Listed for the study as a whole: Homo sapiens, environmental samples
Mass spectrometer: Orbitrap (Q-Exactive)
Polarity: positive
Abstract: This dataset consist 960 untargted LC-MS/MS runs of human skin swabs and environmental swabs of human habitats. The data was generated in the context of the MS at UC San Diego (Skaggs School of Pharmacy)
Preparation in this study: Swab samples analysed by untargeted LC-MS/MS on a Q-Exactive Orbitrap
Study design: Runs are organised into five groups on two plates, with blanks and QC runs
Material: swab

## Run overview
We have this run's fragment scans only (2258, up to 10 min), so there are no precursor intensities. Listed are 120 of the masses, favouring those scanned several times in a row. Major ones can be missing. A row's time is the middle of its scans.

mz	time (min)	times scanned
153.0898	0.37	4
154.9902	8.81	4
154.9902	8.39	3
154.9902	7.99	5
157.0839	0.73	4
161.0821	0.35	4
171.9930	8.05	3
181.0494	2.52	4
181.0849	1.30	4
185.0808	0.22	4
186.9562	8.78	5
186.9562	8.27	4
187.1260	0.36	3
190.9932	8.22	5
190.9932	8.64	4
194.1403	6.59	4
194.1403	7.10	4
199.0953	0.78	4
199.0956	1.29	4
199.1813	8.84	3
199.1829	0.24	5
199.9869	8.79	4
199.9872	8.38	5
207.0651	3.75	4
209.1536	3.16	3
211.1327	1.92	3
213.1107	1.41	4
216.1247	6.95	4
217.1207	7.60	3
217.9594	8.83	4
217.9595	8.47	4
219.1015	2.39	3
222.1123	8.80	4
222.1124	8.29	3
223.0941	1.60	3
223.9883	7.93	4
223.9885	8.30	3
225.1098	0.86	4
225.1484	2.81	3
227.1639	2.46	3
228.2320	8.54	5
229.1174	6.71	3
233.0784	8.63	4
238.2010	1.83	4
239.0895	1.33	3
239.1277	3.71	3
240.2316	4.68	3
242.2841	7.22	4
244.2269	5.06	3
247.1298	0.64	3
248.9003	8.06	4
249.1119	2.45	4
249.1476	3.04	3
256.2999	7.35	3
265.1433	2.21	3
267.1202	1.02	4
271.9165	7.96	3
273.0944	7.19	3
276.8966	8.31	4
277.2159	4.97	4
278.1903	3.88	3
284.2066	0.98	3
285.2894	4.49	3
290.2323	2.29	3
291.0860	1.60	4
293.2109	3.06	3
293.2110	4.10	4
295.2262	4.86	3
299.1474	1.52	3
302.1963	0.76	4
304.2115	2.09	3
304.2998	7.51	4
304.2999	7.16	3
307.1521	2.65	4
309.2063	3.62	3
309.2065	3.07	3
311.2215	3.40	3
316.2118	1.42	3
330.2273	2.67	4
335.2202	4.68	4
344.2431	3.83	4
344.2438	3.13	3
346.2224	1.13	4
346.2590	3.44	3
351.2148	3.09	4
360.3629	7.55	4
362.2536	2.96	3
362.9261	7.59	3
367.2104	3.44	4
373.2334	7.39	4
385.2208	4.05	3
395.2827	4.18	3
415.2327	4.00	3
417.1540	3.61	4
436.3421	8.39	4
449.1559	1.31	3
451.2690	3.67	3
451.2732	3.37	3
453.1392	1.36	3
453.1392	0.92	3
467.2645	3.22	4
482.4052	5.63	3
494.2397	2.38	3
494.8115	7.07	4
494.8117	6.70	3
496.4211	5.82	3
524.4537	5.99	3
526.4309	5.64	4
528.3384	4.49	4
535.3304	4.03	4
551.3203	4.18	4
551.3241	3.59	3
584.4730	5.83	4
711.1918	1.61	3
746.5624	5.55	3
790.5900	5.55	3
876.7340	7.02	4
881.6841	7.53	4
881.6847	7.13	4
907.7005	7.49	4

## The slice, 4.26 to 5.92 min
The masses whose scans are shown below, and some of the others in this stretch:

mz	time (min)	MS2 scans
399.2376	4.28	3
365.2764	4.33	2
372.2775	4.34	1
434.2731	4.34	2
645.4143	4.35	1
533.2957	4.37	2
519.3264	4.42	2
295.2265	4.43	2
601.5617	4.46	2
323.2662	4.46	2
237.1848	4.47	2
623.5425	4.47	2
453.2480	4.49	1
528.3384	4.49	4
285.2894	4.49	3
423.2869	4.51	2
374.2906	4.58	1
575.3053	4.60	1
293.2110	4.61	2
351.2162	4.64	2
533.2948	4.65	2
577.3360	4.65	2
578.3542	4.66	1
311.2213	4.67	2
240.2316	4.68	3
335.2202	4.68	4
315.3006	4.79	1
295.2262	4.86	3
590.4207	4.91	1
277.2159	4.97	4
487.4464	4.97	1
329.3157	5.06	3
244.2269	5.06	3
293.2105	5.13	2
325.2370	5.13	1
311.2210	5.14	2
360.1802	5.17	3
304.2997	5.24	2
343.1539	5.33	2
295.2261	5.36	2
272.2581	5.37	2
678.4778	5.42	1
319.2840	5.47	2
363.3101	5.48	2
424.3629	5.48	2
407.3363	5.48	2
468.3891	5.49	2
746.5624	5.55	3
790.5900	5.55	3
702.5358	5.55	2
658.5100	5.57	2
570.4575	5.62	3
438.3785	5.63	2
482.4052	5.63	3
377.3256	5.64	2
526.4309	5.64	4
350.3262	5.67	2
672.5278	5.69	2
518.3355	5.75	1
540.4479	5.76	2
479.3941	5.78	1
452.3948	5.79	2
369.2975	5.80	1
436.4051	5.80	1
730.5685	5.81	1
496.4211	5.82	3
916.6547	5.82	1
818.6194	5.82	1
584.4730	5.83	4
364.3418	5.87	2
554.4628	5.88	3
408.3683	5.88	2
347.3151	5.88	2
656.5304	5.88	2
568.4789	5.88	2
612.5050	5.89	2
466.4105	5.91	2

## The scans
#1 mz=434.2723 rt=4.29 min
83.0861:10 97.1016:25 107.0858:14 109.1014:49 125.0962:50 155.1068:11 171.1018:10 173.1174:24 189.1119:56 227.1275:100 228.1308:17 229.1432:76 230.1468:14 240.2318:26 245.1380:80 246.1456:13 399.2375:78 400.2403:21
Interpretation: Ion formula C21H40NO8+; adduct and structure open.
Fragment ions:
- 83.0861 = C6H11+
- 97.1016 = C7H13+
- 107.0858 = C8H11+
- 109.1014 = C8H13+
- 155.1068 = C9H15O2+
- 171.1018 = C9H15O3+
- 173.1174 = C9H17O3+
- 189.1119 = C9H17O4+
- 227.1275 = C12H19O4+
- 229.1432 = C12H21O4+
- 240.2318 = C15H30NO+
- 245.1380 = C12H21O5+
- 399.2375 = C21H35O7+ (loss of H2O + NH3)

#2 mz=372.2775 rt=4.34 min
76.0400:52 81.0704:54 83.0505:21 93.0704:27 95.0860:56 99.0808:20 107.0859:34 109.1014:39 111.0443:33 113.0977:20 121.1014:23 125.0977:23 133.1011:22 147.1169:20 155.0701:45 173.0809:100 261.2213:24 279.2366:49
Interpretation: Small ions: 155.0701 C8H11O3+, 147.1169 C11H15+, 133.1011 C10H13+, 121.1014 C9H13+, 111.0443 C6H7O2+, 109.1014 C8H13+, 107.0859 C8H11+, 99.0808 C6H11O+, 95.0860 C7H11+, 93.0704 C7H9+, 81.0704 C6H9+, 76.0400 C2H6NO2+.

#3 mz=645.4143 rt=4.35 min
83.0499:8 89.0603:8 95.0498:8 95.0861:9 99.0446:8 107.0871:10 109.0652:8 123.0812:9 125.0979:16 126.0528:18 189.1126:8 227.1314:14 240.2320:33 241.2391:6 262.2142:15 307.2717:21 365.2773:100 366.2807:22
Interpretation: Small ions: 109.0652 C7H9O+, 99.0446 C5H7O2+, 95.0861 C7H11+, 95.0498 C6H7O+, 89.0603 C4H9O2+.

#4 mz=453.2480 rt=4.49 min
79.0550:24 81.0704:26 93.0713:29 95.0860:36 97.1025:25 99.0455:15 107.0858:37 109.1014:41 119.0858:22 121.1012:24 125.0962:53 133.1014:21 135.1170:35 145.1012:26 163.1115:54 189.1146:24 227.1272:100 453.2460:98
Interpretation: Ion formula C24H37O8+; adduct and structure open. This ion alone may not settle the call.
Fragment ions:
- 79.0550 = C6H7+
- 81.0704 = C6H9+
- 95.0860 = C7H11+
- 107.0858 = C8H11+
- 109.1014 = C8H13+
- 119.0858 = C9H11+
- 121.1012 = C9H13+
- 133.1014 = C10H13+
- 135.1170 = C10H15+
- 145.1012 = C11H13+
- 163.1115 = C11H15O+
- 227.1272 = C12H19O4+
- 453.2460 = C24H37O8+ precursor

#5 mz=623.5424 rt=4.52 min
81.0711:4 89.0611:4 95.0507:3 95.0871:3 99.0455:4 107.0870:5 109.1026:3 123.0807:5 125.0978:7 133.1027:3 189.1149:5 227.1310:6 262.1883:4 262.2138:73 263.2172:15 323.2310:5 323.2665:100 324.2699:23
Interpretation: Tentative composition C34H72N4NaO4+.
Fragment ions:
- 262.2138 = C15H29NNaO+
- 323.2310 = C16H32N2NaO3+

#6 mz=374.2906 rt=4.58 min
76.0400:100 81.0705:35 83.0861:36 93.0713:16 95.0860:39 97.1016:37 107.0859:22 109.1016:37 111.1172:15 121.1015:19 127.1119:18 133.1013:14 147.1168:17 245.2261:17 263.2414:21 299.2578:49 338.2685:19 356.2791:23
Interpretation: Likely formula C20H39NO5 ([M+H]+, ion C20H40NO5+).
Fragment ions:
- 76.0400 = C2H6NO2+
- 81.0705 = C6H9+
- 83.0861 = C6H11+
- 95.0860 = C7H11+
- 97.1016 = C7H13+
- 107.0859 = C8H11+
- 109.1016 = C8H13+
- 111.1172 = C8H15+
- 121.1015 = C9H13+
- 127.1119 = C8H15O+
- 133.1013 = C10H13+
- 147.1168 = C11H15+
- 245.2261 = C18H29+
- 299.2578 = C18H35O3+ (loss of C2H5NO2)
- 338.2685 = C20H36NO3+ (loss of 2 H2O)
- 356.2791 = C20H38NO4+ (loss of H2O)

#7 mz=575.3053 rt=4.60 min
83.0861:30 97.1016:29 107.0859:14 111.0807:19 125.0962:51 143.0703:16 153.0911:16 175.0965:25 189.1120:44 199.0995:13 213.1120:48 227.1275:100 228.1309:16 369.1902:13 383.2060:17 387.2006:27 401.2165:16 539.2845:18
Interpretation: Ion formula C28H47O12+; adduct and structure open. Class: Glycerolipids.
Fragment ions:
- 83.0861 = C6H11+
- 97.1016 = C7H13+
- 107.0859 = C8H11+
- 111.0807 = C7H11O+
- 143.0703 = C7H11O3+
- 153.0911 = C9H13O2+
- 175.0965 = C8H15O4+
- 189.1120 = C9H17O4+
- 213.1120 = C11H17O4+
- 227.1275 = C12H19O4+
- 369.1902 = C19H29O7+
- 383.2060 = C20H31O7+
- 387.2006 = C19H31O8+
- 401.2165 = C20H33O8+
- 539.2845 = C28H43O10+ (loss of 2 H2O)

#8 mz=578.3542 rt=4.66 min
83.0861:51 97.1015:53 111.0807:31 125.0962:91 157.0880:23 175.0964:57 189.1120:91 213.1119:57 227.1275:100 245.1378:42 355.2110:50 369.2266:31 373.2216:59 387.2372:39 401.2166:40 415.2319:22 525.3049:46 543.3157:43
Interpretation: Ion formula C28H52NO11+; adduct and structure open. Class: Glycerolipids.
Fragment ions:
- 83.0861 = C6H11+
- 97.1015 = C7H13+
- 111.0807 = C7H11O+
- 157.0880 = C11H11N+•
- 175.0964 = C8H15O4+
- 189.1120 = C9H17O4+
- 213.1119 = C11H17O4+
- 227.1275 = C12H19O4+
- 245.1378 = C12H21O5+
- 355.2110 = C19H31O6+
- 369.2266 = C20H33O6+
- 373.2216 = C19H33O7+
- 387.2372 = C20H35O7+
- 401.2166 = C20H33O8+
- 415.2319 = C21H35O8+
- 525.3049 = C28H45O9+ (loss of 2 H2O + NH3)
- 543.3157 = C28H47O10+ (loss of H2O + NH3)

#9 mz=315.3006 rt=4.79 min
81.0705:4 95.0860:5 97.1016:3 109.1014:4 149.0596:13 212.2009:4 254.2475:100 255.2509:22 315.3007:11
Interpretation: Likely formula C18H38N2O2 ([M+H]+, ion C18H39N2O2+).
Fragment ions:
- 95.0860 = C7H11+
- 254.2475 = C16H32NO+ (loss of C2H7NO)
- 315.3007 = C18H39N2O2+ precursor

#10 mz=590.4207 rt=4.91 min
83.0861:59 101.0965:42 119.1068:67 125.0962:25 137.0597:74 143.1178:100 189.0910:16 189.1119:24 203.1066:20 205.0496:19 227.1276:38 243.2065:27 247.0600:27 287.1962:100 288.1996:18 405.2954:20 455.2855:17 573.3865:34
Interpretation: Small ions: 143.1178 C7H15N2O+, 119.1068 C6H15O2+, 101.0965 C6H13O+, 83.0861 C6H11+.

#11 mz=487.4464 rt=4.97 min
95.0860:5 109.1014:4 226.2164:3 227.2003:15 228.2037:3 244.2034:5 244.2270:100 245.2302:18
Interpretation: Ion formula C28H59N2O4+; adduct and structure open.
Fragment ions:
- 95.0860 = C7H11+
- 227.2003 = C14H27O2+
- 244.2270 = C14H30NO2+

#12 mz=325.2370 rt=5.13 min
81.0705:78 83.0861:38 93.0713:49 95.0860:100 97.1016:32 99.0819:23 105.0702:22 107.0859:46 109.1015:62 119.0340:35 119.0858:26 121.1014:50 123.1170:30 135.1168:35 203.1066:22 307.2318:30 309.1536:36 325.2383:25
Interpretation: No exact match. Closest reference: FA 18:2;O ([M+H]+ 297.2424), shifted by +27.9949 (+CO). That gives C19H32O4 ([M+H]+). Treat the relationship as a lead only.
Fragment ions:
- 81.0705 = C6H9+
- 83.0861 = C6H11+
- 95.0860 = C7H11+
- 97.1016 = C7H13+
- 105.0702 = C8H9+
- 107.0859 = C8H11+
- 109.1015 = C8H13+
- 119.0858 = C9H11+
- 121.1014 = C9H13+
- 123.1170 = C9H15+
- 135.1168 = C10H15+
- 325.2383 = C19H33O4+ precursor

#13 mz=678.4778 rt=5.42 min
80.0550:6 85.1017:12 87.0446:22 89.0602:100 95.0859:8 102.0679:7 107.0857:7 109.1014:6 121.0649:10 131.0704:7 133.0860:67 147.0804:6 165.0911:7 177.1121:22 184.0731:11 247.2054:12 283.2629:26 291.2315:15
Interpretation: Likely formula C35H64O11 ([M+NH4]+, ion C35H68NO11+).
Fragment ions:
- 85.1017 = C6H13+
- 87.0446 = C4H7O2+
- 89.0602 = C4H9O2+
- 95.0859 = C7H11+
- 107.0857 = C8H11+
- 109.1014 = C8H13+
- 121.0649 = C8H9O+
- 131.0704 = C6H11O3+
- 133.0860 = C6H13O3+
- 147.0804 = C10H11O+
- 165.0911 = C10H13O2+
- 177.1121 = C8H17O4+
- 247.2054 = C17H27O+
- 283.2629 = C18H35O2+
- 291.2315 = C19H31O2+
Candidates for C35H64O11 [M+NH4]+, with the chance of each:
- CCCCCCCCCc1ccc(OCCOCCOCCOCCOCCOCCOCCOCCOCCOCCO)cc1: 0.49
- CCCCCCC(C)(C)c1ccc(OCCOCCOCCOCCOCCOCCOCCOCCOCCOCCO)cc1: 0.06
- CCCCCCCCCc1ccccc1OCCOCCOCCOCCOCCOCCOCCOCCOCCOCCO: 0.04
- CC(C)C(C)CC(C)(C)c1ccc(OCCOCCOCCOCCOCCOCCOCCOCCOCCOCCO)cc1: 0.04
- something else: 0.37

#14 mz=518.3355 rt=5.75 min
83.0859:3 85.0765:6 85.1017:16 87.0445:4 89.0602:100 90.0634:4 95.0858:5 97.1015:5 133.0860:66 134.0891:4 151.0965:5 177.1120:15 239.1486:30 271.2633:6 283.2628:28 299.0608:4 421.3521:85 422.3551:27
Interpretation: [M+NH4]+ of C23H48O9S; a weak lead is CCCCCCCCCCCCCOCCOCCOCCOCCOCCOS(=O)(=O)O or something close to it. Class: Organic sulfuric acids and derivatives.
Fragment ions:
- 85.1017 = C6H13+
- 87.0445 = C4H7O2+
- 89.0602 = C4H9O2+
- 95.0858 = C7H11+
- 97.1015 = C7H13+
- 133.0860 = C6H13O3+
- 151.0965 = C6H15O4+
- 177.1120 = C8H17O4+
- 239.1486 = C10H23O6+
- 271.2633 = C17H35O2+
- 283.2628 = C18H35O2+
- 421.3521 = C23H49O6+ (loss of H3NO3S)

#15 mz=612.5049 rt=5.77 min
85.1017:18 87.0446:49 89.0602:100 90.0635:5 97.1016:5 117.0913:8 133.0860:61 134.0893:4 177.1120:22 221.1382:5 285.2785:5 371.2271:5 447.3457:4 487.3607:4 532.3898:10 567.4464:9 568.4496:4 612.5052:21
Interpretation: [M+NH4]+ of C32H66O9; a weak lead is CCCCCCCCCCCCCCCCOCCOCCOCCOCCOCCOCCOCCOCCO or something close to it. Class: Organooxygen compounds.
Fragment ions:
- 85.1017 = C6H13+
- 87.0446 = C4H7O2+
- 97.1016 = C7H13+
- 117.0913 = C6H13O2+
- 285.2785 = C18H37O2+
- 371.2271 = C16H35O9+
- 567.4464 = C30H63O9+ (loss of C2H7N)
- 612.5052 = C32H70NO9+ precursor

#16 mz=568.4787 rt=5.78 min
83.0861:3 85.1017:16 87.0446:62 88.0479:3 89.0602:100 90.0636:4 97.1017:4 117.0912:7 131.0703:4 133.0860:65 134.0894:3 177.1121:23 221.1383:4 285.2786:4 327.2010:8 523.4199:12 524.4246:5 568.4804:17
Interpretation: [M+NH4]+ of C30H62O8; a weak lead is CCCCCCCCCCCCCCCCOCCOCCOCCOCCOCCOCCOCCO or something close to it.
Fragment ions:
- 85.1017 = C6H13+
- 87.0446 = C4H7O2+
- 97.1017 = C7H13+
- 117.0912 = C6H13O2+
- 131.0703 = C6H11O3+
- 285.2786 = C18H37O2+
- 327.2010 = C14H31O8+
- 523.4199 = C28H59O8+ (loss of C2H7N)
- 568.4804 = C30H66NO8+ precursor

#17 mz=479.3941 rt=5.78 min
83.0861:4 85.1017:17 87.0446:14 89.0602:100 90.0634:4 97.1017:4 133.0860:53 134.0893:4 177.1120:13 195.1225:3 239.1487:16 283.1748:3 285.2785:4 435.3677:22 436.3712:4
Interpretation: [M+H]+ of C26H54O7; a weak lead is 3,6,9,12,15,18-Hexaoxadotriacontan-1-ol, CCCCCCCCCCCCCCOCCOCCOCCOCCOCCOCCO or something close to it. Class: Organooxygen compounds.
Fragment ions:
- 85.1017 = C6H13+
- 87.0446 = C4H7O2+
- 97.1017 = C7H13+
- 239.1487 = C10H23O6+
- 435.3677 = C24H51O6+ (loss of C2H4O)

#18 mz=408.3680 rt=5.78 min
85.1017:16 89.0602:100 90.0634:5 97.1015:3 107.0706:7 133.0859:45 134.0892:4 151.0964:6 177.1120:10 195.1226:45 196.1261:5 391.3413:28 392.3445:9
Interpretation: [M+NH4]+ of C22H46O5; a weak lead is 2-[2-[2-(2-tetradecoxyethoxy)ethoxy]ethoxy]ethanol, CCCCCCCCCCCCCCOCCOCCOCCOCCO or something close to it. Class: Organooxygen compounds.
Fragment ions:
- 85.1017 = C6H13+
- 107.0706 = C4H11O3+
- 151.0964 = C6H15O4+
- 195.1226 = C8H19O5+
- 391.3413 = C22H47O5+ (loss of NH3)

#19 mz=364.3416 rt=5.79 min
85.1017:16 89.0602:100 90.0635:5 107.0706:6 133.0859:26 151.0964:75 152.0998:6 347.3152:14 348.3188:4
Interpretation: [M+NH4]+ of C20H42O4; a weak lead is 2-[2-(2-tetradecoxyethoxy)ethoxy]ethanol, CCCCCCCCCCCCCCOCCOCCOCCO or something close to it. Class: Organooxygen compounds.
Fragment ions:
- 85.1017 = C6H13+
- 107.0706 = C4H11O3+
- 151.0964 = C6H15O4+
- 347.3152 = C20H43O4+ (loss of NH3)

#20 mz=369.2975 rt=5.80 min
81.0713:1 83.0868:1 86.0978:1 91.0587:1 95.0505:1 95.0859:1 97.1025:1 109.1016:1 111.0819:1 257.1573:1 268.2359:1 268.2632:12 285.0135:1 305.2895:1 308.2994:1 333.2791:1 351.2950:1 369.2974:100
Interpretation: Appears at about the same time as scan 19, and together they fit one molecule, C20H42O4, as [M+NH4]+ there and [M+Na]+ here. So this ion is probably C20H42NaO4+.

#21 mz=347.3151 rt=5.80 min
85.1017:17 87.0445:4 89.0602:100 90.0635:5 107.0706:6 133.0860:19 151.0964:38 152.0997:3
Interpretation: Appears at about the same time as scan 19, and the two masses fit one molecule, C20H42O4, as [M+NH4]+ there and [M+H]+ here. [M+H]+ of C20H42O4; probably 2-[2-(2-tetradecoxyethoxy)ethoxy]ethanol, CCCCCCCCCCCCCCOCCOCCOCCO or a near isomer. Class: Organooxygen compounds.
Fragment ions:
- 85.1017 = C6H13+
- 87.0445 = C4H7O2+
- 107.0706 = C4H11O3+
- 151.0964 = C6H15O4+

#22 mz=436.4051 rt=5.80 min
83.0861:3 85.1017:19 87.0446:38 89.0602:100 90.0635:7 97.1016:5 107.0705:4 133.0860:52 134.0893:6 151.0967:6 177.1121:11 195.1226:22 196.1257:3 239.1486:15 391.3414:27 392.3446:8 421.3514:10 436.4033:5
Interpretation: Small ions: 151.0967 C6H15O4+, 133.0860 C6H13O3+, 89.0602 C4H9O2+, 87.0446 C4H7O2+, 85.1017 C6H13+. Often a marker: 133.0860 (polyethylene glycol unit), 89.0602 (polyethylene glycol unit); isomers are possible.

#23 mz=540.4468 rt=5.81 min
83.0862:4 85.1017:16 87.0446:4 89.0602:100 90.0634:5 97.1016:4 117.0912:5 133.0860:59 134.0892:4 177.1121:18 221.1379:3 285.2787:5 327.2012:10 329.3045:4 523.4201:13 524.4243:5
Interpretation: [M+NH4]+ of C28H58O8; a weak lead is CCCCCCCCCCCCCCOCCOCCOCCOCCOCCOCCOCCO or something close to it. Class: Organooxygen compounds.
Fragment ions:
- 83.0862 = C6H11+
- 85.1017 = C6H13+
- 97.1016 = C7H13+
- 117.0912 = C6H13O2+
- 285.2787 = C18H37O2+
- 327.2012 = C14H31O8+
- 523.4201 = C28H59O8+ (loss of NH3)

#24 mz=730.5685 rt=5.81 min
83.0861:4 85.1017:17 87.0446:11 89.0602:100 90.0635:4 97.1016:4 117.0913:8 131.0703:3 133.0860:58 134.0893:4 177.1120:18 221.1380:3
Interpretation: [M+NH4]+ of C37H76O12; a weak lead is CCCCCCCCCCCCCCCOCCOCCOCCOCCOCCOCCOCCOCCOCCOCCOCCO or something close to it. Class: Organooxygen compounds.
Fragment ions:
- 85.1017 = C6H13+
- 87.0446 = C4H7O2+
- 89.0602 = C4H9O2+
- 97.1016 = C7H13+
- 117.0913 = C6H13O2+
- 133.0860 = C6H13O3+
- 177.1120 = C8H17O4+
Candidates for C37H76O12 [M+NH4]+, with the chance of each:
- CCCCCCCCCCCCCCCOCCOCCOCCOCCOCCOCCOCCOCCOCCOCCOCCO: 0.41
- something else: 0.59

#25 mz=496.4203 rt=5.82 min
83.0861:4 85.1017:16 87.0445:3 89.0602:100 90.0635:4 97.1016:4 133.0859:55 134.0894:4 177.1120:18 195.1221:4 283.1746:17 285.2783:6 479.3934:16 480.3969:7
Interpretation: Comes out with scan 17, and the two masses fit one molecule, C26H54O7, as [M+H]+ there and [M+NH4]+ here. The ion is then C26H58NO7+.
Fragment ions:
- 85.1017 = C6H13+
- 97.1016 = C7H13+
- 283.1746 = C12H27O7+
- 479.3934 = C26H55O7+ (loss of NH3)

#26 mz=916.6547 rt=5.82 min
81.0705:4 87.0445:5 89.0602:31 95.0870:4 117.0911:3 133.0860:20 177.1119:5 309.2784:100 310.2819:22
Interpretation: [M+NH4]+ of C46H90O16; probably CCCCCCCCC=CCCCCCCCC(=O)OCCOCCOCCOCCOCCOCCOCCOCCOCCOCCOCCOCCOCCOCCO or a near isomer.
Fragment ions:
- 87.0445 = C4H7O2+
- 89.0602 = C4H9O2+
- 133.0860 = C6H13O3+
- 177.1119 = C8H17O4+
- 309.2784 = C20H37O2+

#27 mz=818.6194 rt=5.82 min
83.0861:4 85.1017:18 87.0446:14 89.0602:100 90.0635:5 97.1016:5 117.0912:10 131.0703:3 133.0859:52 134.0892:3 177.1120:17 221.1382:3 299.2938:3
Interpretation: [M+NH4]+ of C41H84O14; a weak lead is CCCCCCCCCCCCCCCOCCOCCOCCOCCOCCOCCOCCOCCOCCOCCOCCOCCOCCO or something close to it.
Fragment ions:
- 85.1017 = C6H13+
- 87.0446 = C4H7O2+
- 89.0602 = C4H9O2+
- 97.1016 = C7H13+
- 117.0912 = C6H13O2+
- 133.0859 = C6H13O3+
- 177.1120 = C8H17O4+

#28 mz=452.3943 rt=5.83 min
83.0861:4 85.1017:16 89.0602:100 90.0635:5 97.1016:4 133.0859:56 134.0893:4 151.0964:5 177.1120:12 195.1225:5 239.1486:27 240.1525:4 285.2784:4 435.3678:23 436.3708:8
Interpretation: [M+NH4]+ of C24H50O6; a weak lead is CCCCCCCCCCCCCCOCCOCCOCCOCCOCCO or something close to it. Class: Organooxygen compounds.
Fragment ions:
- 85.1017 = C6H13+
- 97.1016 = C7H13+
- 151.0964 = C6H15O4+
- 195.1225 = C8H19O5+
- 239.1486 = C10H23O6+
- 435.3678 = C24H51O6+ (loss of NH3)

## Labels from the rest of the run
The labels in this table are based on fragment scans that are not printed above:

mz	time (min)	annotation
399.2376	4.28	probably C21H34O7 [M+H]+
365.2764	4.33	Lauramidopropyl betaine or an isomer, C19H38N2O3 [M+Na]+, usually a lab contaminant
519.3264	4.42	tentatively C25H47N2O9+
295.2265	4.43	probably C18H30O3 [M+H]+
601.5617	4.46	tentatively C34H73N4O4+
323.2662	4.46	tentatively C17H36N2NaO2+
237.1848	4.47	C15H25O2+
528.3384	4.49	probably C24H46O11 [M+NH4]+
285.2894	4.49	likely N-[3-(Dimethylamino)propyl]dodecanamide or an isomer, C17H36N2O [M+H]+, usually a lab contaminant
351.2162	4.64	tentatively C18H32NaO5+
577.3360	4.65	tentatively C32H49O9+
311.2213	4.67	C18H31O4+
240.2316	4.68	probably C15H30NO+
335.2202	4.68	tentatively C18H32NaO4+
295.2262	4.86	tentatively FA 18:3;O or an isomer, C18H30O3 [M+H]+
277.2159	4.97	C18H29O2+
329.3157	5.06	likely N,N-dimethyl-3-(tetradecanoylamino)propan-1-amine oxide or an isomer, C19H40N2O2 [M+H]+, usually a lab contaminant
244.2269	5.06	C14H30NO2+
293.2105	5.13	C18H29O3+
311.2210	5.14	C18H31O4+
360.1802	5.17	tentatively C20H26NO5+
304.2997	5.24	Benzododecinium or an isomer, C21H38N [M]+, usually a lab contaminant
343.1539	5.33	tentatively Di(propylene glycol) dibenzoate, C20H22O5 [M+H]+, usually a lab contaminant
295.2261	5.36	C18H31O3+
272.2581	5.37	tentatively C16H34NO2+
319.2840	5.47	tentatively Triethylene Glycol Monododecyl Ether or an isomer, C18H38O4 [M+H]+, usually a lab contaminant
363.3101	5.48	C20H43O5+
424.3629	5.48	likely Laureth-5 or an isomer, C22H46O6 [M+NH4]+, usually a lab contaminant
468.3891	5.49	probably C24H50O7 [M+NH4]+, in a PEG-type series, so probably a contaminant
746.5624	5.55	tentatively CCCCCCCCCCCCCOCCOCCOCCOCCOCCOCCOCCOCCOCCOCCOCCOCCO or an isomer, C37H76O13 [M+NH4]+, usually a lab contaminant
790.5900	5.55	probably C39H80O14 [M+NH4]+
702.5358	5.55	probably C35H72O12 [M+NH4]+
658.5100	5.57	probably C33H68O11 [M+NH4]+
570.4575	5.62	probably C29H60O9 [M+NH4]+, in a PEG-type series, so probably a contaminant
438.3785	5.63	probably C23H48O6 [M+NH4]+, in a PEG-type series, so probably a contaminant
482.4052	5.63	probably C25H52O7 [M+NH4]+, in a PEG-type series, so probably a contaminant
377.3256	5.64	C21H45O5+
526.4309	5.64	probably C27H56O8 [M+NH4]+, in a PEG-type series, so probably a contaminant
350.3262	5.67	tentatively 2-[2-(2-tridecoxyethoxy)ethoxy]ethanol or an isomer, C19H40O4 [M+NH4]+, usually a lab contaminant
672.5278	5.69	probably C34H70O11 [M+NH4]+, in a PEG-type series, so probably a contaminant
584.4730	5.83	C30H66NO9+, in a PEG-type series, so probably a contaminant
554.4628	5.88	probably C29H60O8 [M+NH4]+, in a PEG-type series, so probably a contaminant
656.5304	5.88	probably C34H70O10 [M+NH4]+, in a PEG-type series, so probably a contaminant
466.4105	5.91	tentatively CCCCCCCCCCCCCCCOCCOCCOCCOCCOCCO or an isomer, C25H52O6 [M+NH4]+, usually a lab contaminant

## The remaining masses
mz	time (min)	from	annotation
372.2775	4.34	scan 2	no label
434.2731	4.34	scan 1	C21H40NO8+
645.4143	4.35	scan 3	no label
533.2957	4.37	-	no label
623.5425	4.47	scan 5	tentatively C34H72N4NaO4+
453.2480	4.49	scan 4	probably C24H37O8+
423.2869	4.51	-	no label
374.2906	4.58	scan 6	probably C20H39NO5 [M+H]+
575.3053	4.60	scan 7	C28H47O12+
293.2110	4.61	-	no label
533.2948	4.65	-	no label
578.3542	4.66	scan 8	C28H52NO11+
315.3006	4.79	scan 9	probably C18H38N2O2 [M+H]+
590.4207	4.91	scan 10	no label
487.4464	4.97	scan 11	C28H59N2O4+
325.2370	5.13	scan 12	probably C19H32O4 [M+H]+
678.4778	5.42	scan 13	probably C35H64O11 [M+NH4]+
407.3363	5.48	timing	probably [M+H]+ of the molecule that gives 424.3629 (likely Laureth-5 or an isomer), usually a lab contaminant
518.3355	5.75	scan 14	tentatively CCCCCCCCCCCCCOCCOCCOCCOCCOCCOS(=O)(=O)O or an isomer, C23H48O9S [M+NH4]+, usually a lab contaminant
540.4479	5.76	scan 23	tentatively CCCCCCCCCCCCCCOCCOCCOCCOCCOCCOCCOCCO or an isomer, C28H58O8 [M+NH4]+, usually a lab contaminant
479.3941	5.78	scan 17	tentatively 3,6,9,12,15,18-Hexaoxadotriacontan-1-ol or an isomer, C26H54O7 [M+H]+, usually a lab contaminant
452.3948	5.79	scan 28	tentatively CCCCCCCCCCCCCCOCCOCCOCCOCCOCCO or an isomer, C24H50O6 [M+NH4]+, usually a lab contaminant
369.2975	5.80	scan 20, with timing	probably [M+Na]+ of the molecule that gives 347.3151 (likely 2-[2-(2-tetradecoxyethoxy)ethoxy]ethanol or an isomer), usually a lab contaminant
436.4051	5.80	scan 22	no label
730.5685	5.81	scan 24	tentatively CCCCCCCCCCCCCCCOCCOCCOCCOCCOCCOCCOCCOCCOCCOCCOCCO or an isomer, C37H76O12 [M+NH4]+, usually a lab contaminant
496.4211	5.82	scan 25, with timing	probably [M+NH4]+ of the molecule that gives 479.3941 (tentatively 3,6,9,12,15,18-Hexaoxadotriacontan-1-ol or an isomer), usually a lab contaminant
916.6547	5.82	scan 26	likely CCCCCCCCC=CCCCCCCCC(=O)OCCOCCOCCOCCOCCOCCOCCOCCOCCOCCOCCOCCOCCOCCO or an isomer, C46H90O16 [M+NH4]+, usually a lab contaminant
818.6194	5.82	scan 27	tentatively CCCCCCCCCCCCCCCOCCOCCOCCOCCOCCOCCOCCOCCOCCOCCOCCOCCOCCO or an isomer, C41H84O14 [M+NH4]+, usually a lab contaminant
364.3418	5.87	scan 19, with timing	probably [M+NH4]+ of the molecule that gives 347.3151 (likely 2-[2-(2-tetradecoxyethoxy)ethoxy]ethanol or an isomer), usually a lab contaminant
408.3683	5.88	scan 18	tentatively 2-[2-[2-(2-tetradecoxyethoxy)ethoxy]ethoxy]ethanol or an isomer, C22H46O5 [M+NH4]+, usually a lab contaminant
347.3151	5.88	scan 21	likely 2-[2-(2-tetradecoxyethoxy)ethoxy]ethanol or an isomer, C20H42O4 [M+H]+, usually a lab contaminant
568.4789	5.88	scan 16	tentatively CCCCCCCCCCCCCCCCOCCOCCOCCOCCOCCOCCOCCO or an isomer, C30H62O8 [M+NH4]+, usually a lab contaminant
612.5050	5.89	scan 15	tentatively CCCCCCCCCCCCCCCCOCCOCCOCCOCCOCCOCCOCCOCCO or an isomer, C32H66O9 [M+NH4]+, usually a lab contaminant

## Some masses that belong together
- At 5.48 min, 2 masses probably come from one molecule, likely Laureth-5 or an isomer (C22H46O6), usually a lab contaminant: 424.3629 [M+NH4]+ and 407.3363 [M+H]+.
- At 5.78 min, 2 masses probably come from one molecule, tentatively 3,6,9,12,15,18-Hexaoxadotriacontan-1-ol or an isomer (C26H54O7), usually a lab contaminant: 479.3941 [M+H]+ and 496.4211 [M+NH4]+.
- At 5.88 min, 3 masses probably come from one molecule, likely 2-[2-(2-tetradecoxyethoxy)ethoxy]ethanol or an isomer (C20H42O4), usually a lab contaminant: 347.3151 [M+H]+, 369.2975 [M+Na]+ and 364.3418 [M+NH4]+.